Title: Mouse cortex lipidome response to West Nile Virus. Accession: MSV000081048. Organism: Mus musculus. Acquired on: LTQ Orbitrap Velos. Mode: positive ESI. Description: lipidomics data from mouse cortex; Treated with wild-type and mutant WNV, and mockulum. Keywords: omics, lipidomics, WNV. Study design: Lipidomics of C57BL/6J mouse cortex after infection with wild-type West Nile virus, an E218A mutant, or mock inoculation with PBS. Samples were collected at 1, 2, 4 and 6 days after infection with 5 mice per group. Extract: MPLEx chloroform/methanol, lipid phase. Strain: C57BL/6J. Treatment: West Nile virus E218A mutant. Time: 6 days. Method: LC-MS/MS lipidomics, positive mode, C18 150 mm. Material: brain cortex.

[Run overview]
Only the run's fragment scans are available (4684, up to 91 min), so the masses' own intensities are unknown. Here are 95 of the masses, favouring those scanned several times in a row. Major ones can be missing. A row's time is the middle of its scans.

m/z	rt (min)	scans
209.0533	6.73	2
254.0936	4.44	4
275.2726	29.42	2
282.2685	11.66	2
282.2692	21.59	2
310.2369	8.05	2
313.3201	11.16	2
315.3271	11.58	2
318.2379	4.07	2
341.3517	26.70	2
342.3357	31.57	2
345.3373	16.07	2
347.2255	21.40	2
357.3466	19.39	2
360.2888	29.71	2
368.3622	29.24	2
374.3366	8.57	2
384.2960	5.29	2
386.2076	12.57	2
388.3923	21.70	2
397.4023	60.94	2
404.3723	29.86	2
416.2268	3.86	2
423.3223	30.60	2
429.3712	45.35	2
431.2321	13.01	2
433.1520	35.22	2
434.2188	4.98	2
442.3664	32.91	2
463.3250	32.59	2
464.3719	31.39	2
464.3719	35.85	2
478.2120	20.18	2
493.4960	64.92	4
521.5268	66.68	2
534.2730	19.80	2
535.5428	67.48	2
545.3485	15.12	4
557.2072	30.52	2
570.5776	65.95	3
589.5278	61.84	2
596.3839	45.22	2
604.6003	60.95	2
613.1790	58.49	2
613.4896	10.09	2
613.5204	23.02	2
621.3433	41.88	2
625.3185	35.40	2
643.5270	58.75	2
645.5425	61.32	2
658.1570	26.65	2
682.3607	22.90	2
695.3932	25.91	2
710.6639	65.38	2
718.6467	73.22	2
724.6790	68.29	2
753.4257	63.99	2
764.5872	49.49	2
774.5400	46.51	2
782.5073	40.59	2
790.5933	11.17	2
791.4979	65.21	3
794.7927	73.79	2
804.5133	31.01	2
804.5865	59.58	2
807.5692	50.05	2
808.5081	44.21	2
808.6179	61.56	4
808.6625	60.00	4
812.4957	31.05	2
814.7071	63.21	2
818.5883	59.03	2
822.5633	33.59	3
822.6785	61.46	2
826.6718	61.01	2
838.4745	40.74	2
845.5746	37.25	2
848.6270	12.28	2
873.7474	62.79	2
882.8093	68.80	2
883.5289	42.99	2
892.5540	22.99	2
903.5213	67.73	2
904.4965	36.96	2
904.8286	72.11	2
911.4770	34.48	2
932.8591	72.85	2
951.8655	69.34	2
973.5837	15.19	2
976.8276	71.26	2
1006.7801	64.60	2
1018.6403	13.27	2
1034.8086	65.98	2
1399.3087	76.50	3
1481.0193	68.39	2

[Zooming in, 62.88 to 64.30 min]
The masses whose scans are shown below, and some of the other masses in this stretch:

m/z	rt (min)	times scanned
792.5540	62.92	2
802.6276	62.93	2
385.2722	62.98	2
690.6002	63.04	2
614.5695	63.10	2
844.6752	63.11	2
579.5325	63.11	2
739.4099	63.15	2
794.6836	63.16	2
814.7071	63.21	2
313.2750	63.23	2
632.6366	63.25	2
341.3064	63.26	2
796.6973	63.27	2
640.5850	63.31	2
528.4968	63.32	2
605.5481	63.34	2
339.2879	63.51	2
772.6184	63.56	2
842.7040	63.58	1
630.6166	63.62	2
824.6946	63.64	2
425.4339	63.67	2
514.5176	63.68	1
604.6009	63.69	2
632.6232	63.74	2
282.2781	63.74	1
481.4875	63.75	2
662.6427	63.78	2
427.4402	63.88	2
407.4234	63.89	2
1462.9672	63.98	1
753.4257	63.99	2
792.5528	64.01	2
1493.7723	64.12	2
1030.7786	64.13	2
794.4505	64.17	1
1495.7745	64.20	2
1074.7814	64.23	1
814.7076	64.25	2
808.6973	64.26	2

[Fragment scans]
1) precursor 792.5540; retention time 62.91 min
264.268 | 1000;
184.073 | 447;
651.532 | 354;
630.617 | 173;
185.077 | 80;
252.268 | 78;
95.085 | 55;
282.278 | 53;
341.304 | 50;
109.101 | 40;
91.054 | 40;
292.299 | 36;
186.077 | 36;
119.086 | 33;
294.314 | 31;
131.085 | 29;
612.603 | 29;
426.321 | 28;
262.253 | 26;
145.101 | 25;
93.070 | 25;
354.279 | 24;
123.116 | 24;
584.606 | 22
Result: Composition C45H79NO8P+; not identified further. Confidence 1.00. Likely class: Glycerophospholipids.

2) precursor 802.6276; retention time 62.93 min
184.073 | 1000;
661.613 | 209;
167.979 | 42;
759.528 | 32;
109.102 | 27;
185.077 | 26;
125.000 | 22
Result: Composition C45H89NO8P+; not identified further. Confidence 0.99. Likely class: Glycerophospholipids.

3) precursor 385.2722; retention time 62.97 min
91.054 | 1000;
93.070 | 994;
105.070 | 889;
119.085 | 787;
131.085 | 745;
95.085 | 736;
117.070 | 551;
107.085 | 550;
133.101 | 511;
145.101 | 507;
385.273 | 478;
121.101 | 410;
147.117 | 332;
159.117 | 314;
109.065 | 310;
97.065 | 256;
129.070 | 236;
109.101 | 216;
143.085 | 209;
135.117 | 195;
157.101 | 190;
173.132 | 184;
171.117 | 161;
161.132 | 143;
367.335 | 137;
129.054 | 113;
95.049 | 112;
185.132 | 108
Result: Composition C25H37O3+; not identified further. Confidence 1.00.

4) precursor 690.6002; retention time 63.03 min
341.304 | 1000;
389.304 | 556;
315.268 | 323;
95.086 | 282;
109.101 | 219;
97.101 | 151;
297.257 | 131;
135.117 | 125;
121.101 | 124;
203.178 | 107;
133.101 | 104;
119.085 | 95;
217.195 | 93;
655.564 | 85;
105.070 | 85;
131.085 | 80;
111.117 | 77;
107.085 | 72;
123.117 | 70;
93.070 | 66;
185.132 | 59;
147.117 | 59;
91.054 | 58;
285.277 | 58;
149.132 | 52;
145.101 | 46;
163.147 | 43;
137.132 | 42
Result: Lipid: DG 18:0_22:4 (C43H76O5, [M+NH4]+). Double-bond positions are not determined.

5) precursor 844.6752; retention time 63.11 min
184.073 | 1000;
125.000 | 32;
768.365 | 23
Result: Likely formula C48H94NO8P ([M+H]+, ion C48H95NO8P+). Confidence 0.94. Likely class: Glycerophospholipids.

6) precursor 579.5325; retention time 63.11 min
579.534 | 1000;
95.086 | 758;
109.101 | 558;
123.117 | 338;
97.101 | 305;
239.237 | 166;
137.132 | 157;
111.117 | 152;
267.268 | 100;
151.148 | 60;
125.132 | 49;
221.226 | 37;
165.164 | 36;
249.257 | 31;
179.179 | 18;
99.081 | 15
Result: Composition C37H71O4+; not identified further. Confidence 1.00. Likely class: Glycerolipids.

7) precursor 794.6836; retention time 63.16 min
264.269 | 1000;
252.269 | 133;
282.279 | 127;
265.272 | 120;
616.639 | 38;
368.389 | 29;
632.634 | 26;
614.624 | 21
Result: Likely formula C48H93NO8 ([M+H-H2O]+, ion C48H92NO7+). Confidence 0.99. Likely class: Sphingolipids.

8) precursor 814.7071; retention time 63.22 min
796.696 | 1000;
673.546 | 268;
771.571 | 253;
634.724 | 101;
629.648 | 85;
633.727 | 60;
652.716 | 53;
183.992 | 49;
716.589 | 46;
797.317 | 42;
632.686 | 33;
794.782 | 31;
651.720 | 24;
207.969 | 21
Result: Tentative composition C48H96NO8+. This scan alone may not settle the call.

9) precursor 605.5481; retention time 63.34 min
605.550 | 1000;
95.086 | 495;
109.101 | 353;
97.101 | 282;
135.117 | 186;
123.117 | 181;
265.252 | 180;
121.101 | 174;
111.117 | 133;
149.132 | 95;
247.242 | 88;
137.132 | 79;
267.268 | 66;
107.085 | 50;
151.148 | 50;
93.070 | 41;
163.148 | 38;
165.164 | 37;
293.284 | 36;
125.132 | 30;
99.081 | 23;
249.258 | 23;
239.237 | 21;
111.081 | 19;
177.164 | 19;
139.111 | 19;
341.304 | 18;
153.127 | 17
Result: Likely formula C39H74O5 ([M+H-H2O]+, ion C39H73O4+). Confidence 0.95. Likely class: Glycerolipids.

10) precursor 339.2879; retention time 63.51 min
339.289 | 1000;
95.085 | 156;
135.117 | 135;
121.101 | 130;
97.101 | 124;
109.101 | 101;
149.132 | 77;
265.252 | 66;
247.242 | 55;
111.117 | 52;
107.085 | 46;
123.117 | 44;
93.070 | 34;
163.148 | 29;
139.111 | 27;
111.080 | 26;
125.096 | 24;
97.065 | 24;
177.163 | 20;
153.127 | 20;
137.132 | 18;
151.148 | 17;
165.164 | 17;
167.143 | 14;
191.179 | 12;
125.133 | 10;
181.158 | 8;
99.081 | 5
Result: Composition C21H39O3+; not identified further. Confidence 1.00.

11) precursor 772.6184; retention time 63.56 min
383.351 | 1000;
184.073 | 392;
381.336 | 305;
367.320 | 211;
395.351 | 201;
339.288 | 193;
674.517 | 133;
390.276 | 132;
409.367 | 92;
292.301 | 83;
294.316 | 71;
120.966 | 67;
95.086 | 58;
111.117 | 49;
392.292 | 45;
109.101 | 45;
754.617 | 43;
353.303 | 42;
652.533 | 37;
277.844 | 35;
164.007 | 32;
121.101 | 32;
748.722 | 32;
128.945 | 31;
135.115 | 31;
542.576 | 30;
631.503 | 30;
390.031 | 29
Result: Composition C44H87NO7P+; not identified further. Confidence 0.99. Likely class: Glycerophospholipids.

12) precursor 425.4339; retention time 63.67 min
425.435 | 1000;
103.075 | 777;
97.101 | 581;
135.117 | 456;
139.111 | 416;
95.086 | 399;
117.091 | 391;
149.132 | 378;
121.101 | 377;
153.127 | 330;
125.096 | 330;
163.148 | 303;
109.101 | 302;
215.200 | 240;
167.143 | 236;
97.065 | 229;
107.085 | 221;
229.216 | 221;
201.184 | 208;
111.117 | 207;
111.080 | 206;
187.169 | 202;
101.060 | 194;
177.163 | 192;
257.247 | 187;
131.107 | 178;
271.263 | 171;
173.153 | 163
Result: Composition C28H57O2+; not identified further. Confidence 0.98.

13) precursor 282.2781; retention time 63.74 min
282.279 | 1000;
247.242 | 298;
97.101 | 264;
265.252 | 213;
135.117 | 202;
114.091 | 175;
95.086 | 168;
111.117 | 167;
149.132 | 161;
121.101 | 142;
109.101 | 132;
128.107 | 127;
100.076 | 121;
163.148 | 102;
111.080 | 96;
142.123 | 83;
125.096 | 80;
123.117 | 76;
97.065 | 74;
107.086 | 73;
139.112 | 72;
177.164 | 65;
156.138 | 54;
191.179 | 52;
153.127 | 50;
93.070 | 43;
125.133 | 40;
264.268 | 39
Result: Composition C18H36NO+; not identified further. Confidence 1.00. Likely class: Fatty Acyls.

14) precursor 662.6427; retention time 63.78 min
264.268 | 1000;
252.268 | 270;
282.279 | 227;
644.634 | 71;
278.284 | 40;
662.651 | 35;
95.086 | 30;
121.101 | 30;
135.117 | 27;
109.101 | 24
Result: Level 3: Cer 18:1;O2/25:1 | C43H83NO3 | [M+H]+.

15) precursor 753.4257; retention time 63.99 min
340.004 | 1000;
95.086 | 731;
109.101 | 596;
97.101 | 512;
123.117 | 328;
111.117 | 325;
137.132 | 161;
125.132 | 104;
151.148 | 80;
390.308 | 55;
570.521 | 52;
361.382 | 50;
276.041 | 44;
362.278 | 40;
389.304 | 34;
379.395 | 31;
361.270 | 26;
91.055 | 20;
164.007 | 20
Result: By mass alone: 123.117 C9H15+, 111.117 C8H15+, 109.101 C8H13+, 97.101 C7H13+, 95.086 C7H11+. Formula: undetermined. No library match.

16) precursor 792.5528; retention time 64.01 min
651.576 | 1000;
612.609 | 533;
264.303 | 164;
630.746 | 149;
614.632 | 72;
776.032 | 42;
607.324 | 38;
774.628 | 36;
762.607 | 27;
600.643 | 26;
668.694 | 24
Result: Composition C45H79NO8P+; not identified further. This scan alone may not settle the call.

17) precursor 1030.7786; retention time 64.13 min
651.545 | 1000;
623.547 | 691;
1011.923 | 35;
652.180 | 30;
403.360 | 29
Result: Tentative composition C61H109NO9P+. This scan alone may not settle the call. Confidence 0.70.
Candidates for C61H108NO9P [M+H]+, with the chance of each: CCC=CCC=CCC=CCCCCCCCCCC(=O)OCC(COP(=O)(O)OCCNC(=O)CCCCCCCCCCCCCCC)OC(=O)CCCCCCCCCC=CCC=CCC=CCC: 0.06 | CCC=CCC=CCC=CCC=CCC=CCC=CCCCCCCCCCCCCCCCCC(=O)OCC(COP(=O)(O)OCCNC(=O)CCCCCCCCCCCCCCC)OC(=O)CCC: 0.03 | CCC=CCC=CCC=CCCCCCCCCCC(=O)OC(COC(=O)CCCCCCC=CCC=CCC=CCCCCC)COP(=O)(O)OCCNC(=O)CCCCCCCCCCCCCCC: 0.03 | other: 0.88

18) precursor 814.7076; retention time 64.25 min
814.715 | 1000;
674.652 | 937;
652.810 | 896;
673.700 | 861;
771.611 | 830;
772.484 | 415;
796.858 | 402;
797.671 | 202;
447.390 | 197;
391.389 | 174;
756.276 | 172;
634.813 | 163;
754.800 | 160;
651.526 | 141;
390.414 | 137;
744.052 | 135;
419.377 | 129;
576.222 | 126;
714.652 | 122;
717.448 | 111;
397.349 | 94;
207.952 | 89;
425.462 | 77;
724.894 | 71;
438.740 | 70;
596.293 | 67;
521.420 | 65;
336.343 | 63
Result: Tentative composition C48H96NO8+. This scan alone may not settle the call.

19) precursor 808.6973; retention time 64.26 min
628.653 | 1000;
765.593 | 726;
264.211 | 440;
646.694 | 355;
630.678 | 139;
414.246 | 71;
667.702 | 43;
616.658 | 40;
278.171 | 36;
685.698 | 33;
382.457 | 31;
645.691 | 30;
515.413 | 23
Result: Composition C49H94NO7+; not identified further. This scan alone may not settle the call.

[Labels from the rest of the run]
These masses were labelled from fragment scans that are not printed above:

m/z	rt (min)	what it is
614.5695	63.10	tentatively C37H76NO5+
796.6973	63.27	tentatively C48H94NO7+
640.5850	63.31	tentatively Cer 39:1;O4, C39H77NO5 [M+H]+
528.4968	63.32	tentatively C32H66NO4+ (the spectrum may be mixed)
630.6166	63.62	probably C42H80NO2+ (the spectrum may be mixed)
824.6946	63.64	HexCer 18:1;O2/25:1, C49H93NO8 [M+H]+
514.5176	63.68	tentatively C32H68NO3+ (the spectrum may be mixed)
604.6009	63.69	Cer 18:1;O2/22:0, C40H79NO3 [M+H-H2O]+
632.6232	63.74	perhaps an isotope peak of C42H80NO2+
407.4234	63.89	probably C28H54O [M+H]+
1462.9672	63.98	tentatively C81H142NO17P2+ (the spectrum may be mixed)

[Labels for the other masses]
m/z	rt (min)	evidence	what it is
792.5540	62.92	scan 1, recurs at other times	C45H79NO8P+ (perhaps background, or a peak's tail)
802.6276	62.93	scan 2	C45H89NO8P+
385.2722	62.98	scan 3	C25H37O3+
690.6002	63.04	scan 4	DG 18:0_22:4, C43H76O5 [M+NH4]+
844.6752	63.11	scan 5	probably C48H94NO8P [M+H]+
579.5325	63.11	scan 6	C37H71O4+
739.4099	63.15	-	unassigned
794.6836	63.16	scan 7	probably C48H93NO8 [M+H-H2O]+
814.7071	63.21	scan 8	tentatively C48H96NO8+
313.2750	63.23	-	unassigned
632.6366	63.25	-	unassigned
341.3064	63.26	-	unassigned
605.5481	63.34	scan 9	probably C39H74O5 [M+H-H2O]+
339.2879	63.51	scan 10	C21H39O3+
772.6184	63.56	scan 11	C44H87NO7P+
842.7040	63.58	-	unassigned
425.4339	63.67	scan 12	C28H57O2+
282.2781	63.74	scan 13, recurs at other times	C18H36NO+ (perhaps background, or a peak's tail)
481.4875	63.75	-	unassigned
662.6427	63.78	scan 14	Cer 18:1;O2/25:1, C43H83NO3 [M+H]+
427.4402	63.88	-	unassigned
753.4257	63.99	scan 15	unassigned
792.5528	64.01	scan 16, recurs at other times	probably C45H79NO8P+ (perhaps background, or a peak's tail)
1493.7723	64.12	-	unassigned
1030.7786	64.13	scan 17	tentatively C61H109NO9P+
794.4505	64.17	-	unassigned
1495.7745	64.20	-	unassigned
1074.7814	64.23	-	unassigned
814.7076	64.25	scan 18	tentatively C48H96NO8+
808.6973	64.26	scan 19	probably C49H94NO7+